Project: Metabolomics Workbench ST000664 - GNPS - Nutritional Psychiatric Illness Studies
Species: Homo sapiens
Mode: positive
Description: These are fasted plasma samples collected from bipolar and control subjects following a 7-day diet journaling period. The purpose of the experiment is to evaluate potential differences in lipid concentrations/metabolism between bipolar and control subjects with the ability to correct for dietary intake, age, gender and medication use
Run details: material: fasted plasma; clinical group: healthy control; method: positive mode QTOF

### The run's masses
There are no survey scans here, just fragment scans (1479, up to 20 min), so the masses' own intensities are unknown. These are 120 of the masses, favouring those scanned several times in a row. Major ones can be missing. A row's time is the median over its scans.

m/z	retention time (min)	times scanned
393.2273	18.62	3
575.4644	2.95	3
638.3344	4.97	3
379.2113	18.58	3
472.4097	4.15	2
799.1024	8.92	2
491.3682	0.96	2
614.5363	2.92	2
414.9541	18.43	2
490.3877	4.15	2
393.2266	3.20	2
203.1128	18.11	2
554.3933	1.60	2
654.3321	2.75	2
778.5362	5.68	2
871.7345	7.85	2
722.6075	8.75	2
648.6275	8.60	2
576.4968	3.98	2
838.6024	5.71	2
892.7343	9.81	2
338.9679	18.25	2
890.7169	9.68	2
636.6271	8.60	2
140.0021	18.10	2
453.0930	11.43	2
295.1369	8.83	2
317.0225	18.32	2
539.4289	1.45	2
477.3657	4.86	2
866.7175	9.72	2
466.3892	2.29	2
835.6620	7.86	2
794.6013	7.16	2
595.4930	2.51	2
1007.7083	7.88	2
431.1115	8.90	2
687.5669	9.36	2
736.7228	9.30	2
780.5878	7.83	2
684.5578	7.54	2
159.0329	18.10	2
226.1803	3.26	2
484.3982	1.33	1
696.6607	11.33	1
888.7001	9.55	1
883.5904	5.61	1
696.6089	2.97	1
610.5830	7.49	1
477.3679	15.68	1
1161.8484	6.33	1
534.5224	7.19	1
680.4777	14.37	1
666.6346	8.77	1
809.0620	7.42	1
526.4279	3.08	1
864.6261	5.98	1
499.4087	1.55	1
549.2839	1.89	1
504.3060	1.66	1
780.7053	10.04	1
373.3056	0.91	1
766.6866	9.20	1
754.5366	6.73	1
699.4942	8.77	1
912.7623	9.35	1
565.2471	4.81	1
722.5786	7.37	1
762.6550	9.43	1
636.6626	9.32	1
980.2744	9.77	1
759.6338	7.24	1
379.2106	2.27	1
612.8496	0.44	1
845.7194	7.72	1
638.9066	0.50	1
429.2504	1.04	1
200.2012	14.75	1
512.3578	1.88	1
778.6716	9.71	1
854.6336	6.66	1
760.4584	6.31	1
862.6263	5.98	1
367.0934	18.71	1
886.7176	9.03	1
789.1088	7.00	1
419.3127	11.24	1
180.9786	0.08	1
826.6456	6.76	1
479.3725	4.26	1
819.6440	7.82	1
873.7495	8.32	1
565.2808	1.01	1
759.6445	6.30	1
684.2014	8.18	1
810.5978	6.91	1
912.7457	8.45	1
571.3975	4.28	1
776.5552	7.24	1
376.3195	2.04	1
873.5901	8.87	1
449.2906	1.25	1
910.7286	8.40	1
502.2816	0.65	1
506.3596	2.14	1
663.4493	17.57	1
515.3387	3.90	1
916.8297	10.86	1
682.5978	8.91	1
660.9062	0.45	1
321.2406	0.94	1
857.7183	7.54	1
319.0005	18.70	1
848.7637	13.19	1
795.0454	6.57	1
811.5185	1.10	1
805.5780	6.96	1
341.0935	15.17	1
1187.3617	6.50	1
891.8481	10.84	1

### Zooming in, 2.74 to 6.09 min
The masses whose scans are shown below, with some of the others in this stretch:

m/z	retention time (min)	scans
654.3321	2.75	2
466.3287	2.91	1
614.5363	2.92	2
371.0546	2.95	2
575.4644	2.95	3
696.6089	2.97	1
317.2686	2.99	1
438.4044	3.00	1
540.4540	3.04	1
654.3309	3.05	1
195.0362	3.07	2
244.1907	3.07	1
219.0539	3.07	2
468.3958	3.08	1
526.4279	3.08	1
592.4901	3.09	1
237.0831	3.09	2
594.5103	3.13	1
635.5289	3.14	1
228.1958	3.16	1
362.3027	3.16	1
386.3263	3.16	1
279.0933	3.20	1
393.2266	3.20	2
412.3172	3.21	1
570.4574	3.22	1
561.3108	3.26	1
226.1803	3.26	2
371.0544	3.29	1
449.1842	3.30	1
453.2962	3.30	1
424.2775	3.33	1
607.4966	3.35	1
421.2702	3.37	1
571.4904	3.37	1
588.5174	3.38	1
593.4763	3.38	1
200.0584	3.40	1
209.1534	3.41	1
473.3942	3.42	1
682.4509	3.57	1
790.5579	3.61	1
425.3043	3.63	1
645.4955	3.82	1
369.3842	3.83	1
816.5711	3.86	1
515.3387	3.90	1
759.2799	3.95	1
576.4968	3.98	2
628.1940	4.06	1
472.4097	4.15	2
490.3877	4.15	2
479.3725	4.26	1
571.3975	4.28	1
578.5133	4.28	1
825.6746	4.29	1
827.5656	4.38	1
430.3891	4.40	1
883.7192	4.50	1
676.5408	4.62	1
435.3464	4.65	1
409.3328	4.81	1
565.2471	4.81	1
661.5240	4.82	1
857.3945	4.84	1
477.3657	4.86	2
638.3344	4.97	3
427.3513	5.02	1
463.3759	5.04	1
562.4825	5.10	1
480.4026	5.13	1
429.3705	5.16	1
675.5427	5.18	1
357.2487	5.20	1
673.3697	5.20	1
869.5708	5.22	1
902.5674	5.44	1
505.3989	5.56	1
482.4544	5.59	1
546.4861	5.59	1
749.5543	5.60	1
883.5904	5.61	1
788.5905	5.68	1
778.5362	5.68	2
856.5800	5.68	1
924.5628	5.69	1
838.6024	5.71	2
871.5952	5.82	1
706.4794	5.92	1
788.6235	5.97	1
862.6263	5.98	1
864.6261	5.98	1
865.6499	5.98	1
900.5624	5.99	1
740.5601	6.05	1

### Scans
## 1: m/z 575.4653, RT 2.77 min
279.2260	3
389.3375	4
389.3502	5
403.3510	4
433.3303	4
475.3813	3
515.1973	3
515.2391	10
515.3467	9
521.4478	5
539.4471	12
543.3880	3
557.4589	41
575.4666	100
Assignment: Ion C36H63O5+, likely [M+H]+ of C36H62O5; structure open.
Peak assignments: m/z 433.3303 C27H45O4+; m/z 475.3813 C30H51O4+; m/z 539.4471 C36H59O3+; m/z 557.4589 C36H61O4+; m/z 575.4666 C36H63O5+ (precursor)

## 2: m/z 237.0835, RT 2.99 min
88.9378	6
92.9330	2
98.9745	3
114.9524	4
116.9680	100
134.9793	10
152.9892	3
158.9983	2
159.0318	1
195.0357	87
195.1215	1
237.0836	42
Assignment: Likely inorganic or metal-containing ion.

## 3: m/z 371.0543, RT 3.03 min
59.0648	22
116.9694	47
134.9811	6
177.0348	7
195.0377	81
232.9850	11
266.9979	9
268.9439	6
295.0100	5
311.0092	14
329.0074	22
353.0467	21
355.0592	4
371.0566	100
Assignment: Likely metal adduct ion. A better scan would help confirm this.

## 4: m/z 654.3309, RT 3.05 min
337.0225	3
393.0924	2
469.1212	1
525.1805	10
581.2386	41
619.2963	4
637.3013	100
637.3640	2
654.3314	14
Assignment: Tentative formulas, best first: C36H46F2N3O6+, score 0.19. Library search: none.

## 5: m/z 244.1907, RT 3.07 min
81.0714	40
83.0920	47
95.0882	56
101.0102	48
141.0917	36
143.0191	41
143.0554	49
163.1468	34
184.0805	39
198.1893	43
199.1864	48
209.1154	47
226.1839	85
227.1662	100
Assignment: Losses from the precursor: NH3 to 227.1662. Formula: undetermined. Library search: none.

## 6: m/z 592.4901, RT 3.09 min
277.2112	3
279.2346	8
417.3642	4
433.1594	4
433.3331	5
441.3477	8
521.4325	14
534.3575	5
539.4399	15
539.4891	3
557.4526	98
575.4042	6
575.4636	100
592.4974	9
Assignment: Ion formula probably C36H66NO5+. A better scan would help confirm this.

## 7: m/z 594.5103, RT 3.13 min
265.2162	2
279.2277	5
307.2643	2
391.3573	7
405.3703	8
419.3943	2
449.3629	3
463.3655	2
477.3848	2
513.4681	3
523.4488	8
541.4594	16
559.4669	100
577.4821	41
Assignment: Ion C36H68NO5+, likely [M+NH4]+ of C36H64O5; structure open.

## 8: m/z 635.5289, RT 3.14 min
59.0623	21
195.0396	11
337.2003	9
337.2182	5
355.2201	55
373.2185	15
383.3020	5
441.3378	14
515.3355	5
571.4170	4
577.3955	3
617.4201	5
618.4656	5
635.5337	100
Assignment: Ion formula probably C38H71N2O5+. This ion alone may not settle the call.

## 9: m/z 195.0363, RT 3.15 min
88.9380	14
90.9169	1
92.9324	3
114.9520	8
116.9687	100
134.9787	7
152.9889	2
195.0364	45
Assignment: Likely inorganic or metal-containing ion.

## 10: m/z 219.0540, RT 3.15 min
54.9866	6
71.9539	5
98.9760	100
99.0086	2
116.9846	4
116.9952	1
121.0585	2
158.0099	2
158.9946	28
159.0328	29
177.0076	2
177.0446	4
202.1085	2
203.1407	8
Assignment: Likely metal adduct ion.

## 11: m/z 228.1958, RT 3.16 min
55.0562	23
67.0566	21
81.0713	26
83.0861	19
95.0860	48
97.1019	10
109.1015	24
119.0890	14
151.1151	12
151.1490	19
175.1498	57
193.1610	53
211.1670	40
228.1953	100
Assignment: Ion formula C13H26NO2+; adduct and structure open. A better scan would help confirm this.

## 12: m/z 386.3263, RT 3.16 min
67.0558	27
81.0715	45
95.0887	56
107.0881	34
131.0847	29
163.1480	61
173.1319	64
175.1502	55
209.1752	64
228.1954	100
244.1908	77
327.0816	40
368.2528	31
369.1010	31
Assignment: Ion formula probably C22H44NO4+. This ion alone may not settle the call. Much of the strong signal is not assigned to this ion.

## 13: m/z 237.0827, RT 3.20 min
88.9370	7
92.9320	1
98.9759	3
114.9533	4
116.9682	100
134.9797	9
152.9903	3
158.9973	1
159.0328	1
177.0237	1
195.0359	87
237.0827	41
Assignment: Likely inorganic or metal-containing ion.

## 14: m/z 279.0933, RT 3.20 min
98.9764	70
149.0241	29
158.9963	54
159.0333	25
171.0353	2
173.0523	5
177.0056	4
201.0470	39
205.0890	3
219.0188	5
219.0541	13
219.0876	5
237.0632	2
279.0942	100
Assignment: Ion formula C18H16OP+; adduct and structure open. Much of the strong signal is not assigned to this ion.

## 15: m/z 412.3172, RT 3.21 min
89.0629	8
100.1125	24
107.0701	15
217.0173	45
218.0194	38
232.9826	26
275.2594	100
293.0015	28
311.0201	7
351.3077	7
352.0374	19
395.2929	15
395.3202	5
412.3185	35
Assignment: Losses from the precursor: NH3 to 395.2929. Low-mass fragments fit 107.0701 C4H11O3+, 100.1125 C6H14N+. Formula: undetermined. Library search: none.

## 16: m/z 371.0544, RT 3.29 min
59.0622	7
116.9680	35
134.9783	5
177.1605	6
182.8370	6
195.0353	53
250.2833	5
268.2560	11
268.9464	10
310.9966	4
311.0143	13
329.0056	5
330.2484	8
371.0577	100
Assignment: Likely metal adduct ion. A better scan would help confirm this.

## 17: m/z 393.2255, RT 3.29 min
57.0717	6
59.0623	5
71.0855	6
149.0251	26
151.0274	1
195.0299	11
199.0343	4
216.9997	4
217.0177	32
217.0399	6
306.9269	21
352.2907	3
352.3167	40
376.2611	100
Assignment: Ion formula probably C22H33O6+. A better scan would help confirm this. Much of the strong signal is not assigned to this ion.

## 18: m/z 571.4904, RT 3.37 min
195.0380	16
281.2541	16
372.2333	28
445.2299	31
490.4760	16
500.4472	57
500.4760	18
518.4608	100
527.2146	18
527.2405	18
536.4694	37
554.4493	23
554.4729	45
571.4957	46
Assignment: Ion formula C34H67O6+; adduct and structure open. This ion alone may not settle the call.

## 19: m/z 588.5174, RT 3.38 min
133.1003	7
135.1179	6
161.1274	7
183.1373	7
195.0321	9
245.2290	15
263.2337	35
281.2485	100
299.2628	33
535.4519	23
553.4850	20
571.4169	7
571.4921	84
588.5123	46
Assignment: Ion formula C34H70NO6+; adduct and structure open.
Peak assignments: m/z 133.1003 C10H13+; m/z 135.1179 C10H15+; m/z 183.1373 C11H19O2+; m/z 281.2485 C18H33O2+; m/z 299.2628 C21H33N+•; m/z 553.4850 C34H65O5+; m/z 571.4921 C34H67O6+

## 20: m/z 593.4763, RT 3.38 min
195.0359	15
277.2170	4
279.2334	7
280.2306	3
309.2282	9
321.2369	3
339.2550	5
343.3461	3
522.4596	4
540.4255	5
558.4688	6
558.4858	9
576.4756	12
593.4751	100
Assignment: Ion formula probably C36H65O6+. A better scan would help confirm this.

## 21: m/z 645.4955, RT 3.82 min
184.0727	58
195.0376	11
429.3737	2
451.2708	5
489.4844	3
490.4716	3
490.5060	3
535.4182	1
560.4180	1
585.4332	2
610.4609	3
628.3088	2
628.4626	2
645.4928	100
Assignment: SM 30:2;O2, C35H69N2O6P, [M+H]+; sphingomyelin by its class-specific fragments. Sum composition; the individual chains are not resolved.
Peak assignments: m/z 184.0727 C5H15NO4P+; m/z 610.4609 C35H65NO5P+; m/z 645.4928 C35H70N2O6P+ (precursor)

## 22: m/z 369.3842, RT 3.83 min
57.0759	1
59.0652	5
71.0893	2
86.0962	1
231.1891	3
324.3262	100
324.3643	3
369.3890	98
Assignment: Tentative formulas, best first: C23H49N2O+, score 0.27. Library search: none.

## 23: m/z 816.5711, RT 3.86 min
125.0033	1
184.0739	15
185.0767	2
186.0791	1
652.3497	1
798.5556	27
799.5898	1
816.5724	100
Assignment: Ion formula probably C44H83NO10P+. The call may need more than this one scan.

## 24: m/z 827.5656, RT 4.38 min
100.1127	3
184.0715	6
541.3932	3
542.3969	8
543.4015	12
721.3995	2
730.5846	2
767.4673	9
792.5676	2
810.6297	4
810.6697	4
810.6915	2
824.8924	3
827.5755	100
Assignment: Low-mass fragments fit 100.1127 C6H14N+. Formula: undetermined. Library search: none.

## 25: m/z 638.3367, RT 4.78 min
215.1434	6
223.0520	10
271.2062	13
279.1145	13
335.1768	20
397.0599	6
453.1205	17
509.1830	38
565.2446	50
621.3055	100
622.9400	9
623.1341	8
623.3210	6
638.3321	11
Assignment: Ion formula probably C33H54NO7P2+.
Chance of each structure for C33H50O7P2 [M+NH4]+: CC(C)(C)c1ccc(OP2OCC3(CO2)COP(=O)(Oc2ccc(C(C)(C)C)cc2C(C)(C)C)OC3)c(C(C)(C)C)c1 0.39; something else 0.61
Peak assignments: m/z 215.1434 C15H19O+; m/z 223.0520 C11H12O3P+; m/z 271.2062 C19H27O+; m/z 397.0599 C17H19O7P2+; m/z 453.1205 C21H27O7P2+; m/z 509.1830 C25H35O7P2+; m/z 565.2446 C29H43O7P2+; m/z 638.3321 C33H54NO7P2+ (precursor)

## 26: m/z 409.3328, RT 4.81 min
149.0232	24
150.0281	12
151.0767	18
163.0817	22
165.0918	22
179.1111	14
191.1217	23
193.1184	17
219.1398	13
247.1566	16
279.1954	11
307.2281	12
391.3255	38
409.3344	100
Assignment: Losses from the precursor: H2O to 391.3255. Low-mass fragments fit 151.0767 C9H11O2+. Formula: undetermined. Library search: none.

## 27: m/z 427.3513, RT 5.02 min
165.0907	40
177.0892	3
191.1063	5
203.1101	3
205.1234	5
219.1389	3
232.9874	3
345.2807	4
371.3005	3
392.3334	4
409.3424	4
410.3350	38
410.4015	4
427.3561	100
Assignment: Ion formula probably C24H47N2O4+.
Peak assignments: m/z 165.0907 C10H13O2+; m/z 191.1063 C12H15O2+; m/z 205.1234 C13H17O2+; m/z 219.1389 C14H19O2+; m/z 345.2807 C23H37O2+; m/z 409.3424 C24H45N2O3+; m/z 427.3561 C24H47N2O4+ (precursor)

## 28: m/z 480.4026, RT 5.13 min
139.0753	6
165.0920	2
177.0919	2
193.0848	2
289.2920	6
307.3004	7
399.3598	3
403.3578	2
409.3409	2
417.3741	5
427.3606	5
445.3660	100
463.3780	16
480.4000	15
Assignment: Ion formula C27H55NNaO4+; adduct and structure open. Class: Fatty Acyls. This ion alone may not settle the call.
Peak assignments: m/z 139.0753 C8H11O2+; m/z 307.3004 C21H39O+; m/z 417.3741 C26H50NaO2+; m/z 463.3780 C27H52NaO4+; m/z 480.4000 C27H55NNaO4+ (precursor)

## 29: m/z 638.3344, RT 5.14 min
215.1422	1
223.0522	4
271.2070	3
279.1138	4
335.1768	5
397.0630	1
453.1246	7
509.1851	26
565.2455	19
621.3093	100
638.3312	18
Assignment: Ion formula probably C33H54NO7P2+.
Chance of each structure for C33H50O7P2 [M+NH4]+: CC(C)(C)c1ccc(OP2OCC3(CO2)COP(=O)(Oc2ccc(C(C)(C)C)cc2C(C)(C)C)OC3)c(C(C)(C)C)c1 0.39; something else 0.61
Peak assignments: m/z 453.1246 C21H27O7P2+; m/z 509.1851 C25H35O7P2+; m/z 565.2455 C29H43O7P2+; m/z 621.3093 C33H51O7P2+; m/z 638.3312 C33H54NO7P2+ (precursor)

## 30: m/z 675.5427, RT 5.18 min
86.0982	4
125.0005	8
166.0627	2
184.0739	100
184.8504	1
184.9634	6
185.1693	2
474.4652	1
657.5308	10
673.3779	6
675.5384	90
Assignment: Lipid: SM 32:1;O2 (C37H75N2O6P, [M+H]+).
Peak assignments: m/z 125.0005 C2H6O4P+; m/z 184.0739 C5H15NO4P+; m/z 657.5308 C37H74N2O5P+; m/z 675.5384 C37H76N2O6P+ (precursor)

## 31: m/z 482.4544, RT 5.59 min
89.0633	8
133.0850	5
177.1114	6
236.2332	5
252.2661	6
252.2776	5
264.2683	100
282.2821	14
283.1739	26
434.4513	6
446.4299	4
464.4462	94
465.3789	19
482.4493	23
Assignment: Lipid: Cer 18:1;O2/12:0 (C30H59NO3, [M+H]+).
Peak assignments: m/z 264.2683 C18H34N+; m/z 464.4462 C30H58NO2+

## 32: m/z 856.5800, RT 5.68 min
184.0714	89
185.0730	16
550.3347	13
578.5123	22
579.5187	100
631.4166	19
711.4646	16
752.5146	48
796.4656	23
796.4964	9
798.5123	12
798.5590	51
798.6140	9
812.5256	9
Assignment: Ion C50H83NO8P+, likely [M+H-H2O]+ of C50H84NO9P; structure open.
Peak assignments: m/z 578.5123 C36H68NO4+; m/z 579.5187 C40H67O2+; m/z 631.4166 C37H60O6P+; m/z 711.4646 C42H66NO6P+•; m/z 798.5123 C46H73NO8P+; m/z 798.5590 C48H79O7P+•; m/z 812.5256 C47H75NO8P+

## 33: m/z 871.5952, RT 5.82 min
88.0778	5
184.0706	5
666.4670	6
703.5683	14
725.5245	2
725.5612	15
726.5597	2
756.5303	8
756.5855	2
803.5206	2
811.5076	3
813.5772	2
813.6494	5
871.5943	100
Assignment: Ion formula probably C50H84N2O8P+. This ion alone may not settle the call.
Peak assignments: m/z 666.4670 C41H65NO4P+; m/z 726.5597 C45H77NO4P+; m/z 803.5206 C49H74NO6P+•; m/z 813.5772 C49H82O7P+; m/z 871.5943 C50H84N2O8P+ (precursor)

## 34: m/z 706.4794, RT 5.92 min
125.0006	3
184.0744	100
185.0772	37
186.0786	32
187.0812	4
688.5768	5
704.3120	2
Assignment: [M+H]+ of PC O-32:7, C40H68NO7P (rule-based lipid annotation).
Peak assignments: m/z 184.0744 C5H15NO4P+

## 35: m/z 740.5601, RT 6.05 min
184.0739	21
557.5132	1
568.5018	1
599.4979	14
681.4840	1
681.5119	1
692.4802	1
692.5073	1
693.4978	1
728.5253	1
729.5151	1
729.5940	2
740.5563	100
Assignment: Ion formula C42H79NO7P+; adduct and structure open.
Peak assignments: m/z 184.0739 C5H15NO4P+; m/z 681.4840 C39H70O7P+; m/z 740.5563 C42H79NO7P+ (precursor)

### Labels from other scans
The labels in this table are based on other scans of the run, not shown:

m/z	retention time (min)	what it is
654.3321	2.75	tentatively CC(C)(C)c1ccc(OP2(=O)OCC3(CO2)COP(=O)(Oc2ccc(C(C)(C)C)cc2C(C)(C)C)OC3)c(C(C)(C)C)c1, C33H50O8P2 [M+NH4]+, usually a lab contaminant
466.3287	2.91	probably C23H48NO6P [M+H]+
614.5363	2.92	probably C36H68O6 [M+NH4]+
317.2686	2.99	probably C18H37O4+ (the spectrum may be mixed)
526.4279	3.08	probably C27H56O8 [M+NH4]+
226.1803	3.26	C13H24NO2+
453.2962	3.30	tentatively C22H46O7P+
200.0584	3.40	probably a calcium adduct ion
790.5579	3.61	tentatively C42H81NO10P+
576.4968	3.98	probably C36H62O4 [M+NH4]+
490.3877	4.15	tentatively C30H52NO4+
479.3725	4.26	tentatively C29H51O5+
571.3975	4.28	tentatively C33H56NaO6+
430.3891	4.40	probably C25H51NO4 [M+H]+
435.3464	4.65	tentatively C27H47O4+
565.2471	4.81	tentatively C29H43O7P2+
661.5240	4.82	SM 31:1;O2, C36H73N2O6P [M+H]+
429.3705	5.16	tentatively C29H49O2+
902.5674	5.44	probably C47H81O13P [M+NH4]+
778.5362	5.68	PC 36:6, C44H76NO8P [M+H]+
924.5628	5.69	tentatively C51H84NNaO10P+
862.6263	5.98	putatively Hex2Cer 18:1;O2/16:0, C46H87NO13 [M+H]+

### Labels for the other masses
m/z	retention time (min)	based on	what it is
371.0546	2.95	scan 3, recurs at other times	probably a metal adduct ion (perhaps background, or a peak's tail)
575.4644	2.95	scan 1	probably C36H62O5 [M+H]+
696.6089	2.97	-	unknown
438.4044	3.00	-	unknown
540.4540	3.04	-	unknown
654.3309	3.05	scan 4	unknown
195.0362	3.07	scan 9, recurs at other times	probably an inorganic or metal-containing ion (perhaps background, or a peak's tail)
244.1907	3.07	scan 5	unknown
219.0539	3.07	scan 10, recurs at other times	probably a metal adduct ion (perhaps background, or a peak's tail)
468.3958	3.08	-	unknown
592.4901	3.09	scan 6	tentatively C36H66NO5+
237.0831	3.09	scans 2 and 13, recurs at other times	probably an inorganic or metal-containing ion (perhaps background, or a peak's tail)
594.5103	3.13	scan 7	probably C36H64O5 [M+NH4]+
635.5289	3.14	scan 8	tentatively C38H71N2O5+
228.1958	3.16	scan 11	probably C13H26NO2+
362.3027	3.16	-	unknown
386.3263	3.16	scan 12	tentatively C22H44NO4+ (the spectrum may be mixed)
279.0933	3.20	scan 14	probably C18H16OP+ (the spectrum may be mixed)
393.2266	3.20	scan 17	tentatively C22H33O6+ (the spectrum may be mixed)
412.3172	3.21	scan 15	unknown
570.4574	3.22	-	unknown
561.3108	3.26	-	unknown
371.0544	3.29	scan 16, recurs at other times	probably a metal adduct ion (perhaps background, or a peak's tail)
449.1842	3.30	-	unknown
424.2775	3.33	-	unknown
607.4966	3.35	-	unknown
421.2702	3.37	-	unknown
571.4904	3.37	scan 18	probably C34H67O6+
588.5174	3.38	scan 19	C34H70NO6+
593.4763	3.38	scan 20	tentatively C36H65O6+
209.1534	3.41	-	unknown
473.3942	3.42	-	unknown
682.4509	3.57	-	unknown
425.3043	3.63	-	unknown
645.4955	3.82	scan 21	SM 30:2;O2, C35H69N2O6P [M+H]+
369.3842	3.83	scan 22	unknown
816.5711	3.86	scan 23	tentatively C44H83NO10P+
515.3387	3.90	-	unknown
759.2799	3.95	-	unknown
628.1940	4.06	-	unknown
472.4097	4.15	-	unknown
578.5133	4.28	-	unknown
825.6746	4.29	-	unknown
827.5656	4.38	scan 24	unknown
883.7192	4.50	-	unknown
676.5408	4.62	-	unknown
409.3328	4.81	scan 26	unknown
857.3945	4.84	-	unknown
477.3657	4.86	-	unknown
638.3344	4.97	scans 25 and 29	tentatively C33H54NO7P2+
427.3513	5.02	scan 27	tentatively C24H47N2O4+
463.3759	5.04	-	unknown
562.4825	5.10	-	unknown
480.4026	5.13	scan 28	probably C27H55NNaO4+
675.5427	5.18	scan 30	SM 32:1;O2, C37H75N2O6P [M+H]+
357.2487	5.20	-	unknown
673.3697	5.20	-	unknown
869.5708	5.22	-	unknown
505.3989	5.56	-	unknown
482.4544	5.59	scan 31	Cer 18:1;O2/12:0, C30H59NO3 [M+H]+
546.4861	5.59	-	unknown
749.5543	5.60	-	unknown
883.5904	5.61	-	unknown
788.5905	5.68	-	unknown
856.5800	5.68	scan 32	probably C50H84NO9P [M+H-H2O]+
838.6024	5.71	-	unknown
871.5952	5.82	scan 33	tentatively C50H84N2O8P+
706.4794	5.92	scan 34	PC O-32:7, C40H68NO7P [M+H]+
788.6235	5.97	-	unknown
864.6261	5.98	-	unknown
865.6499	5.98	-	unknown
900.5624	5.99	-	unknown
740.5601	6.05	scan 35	C42H79NO7P+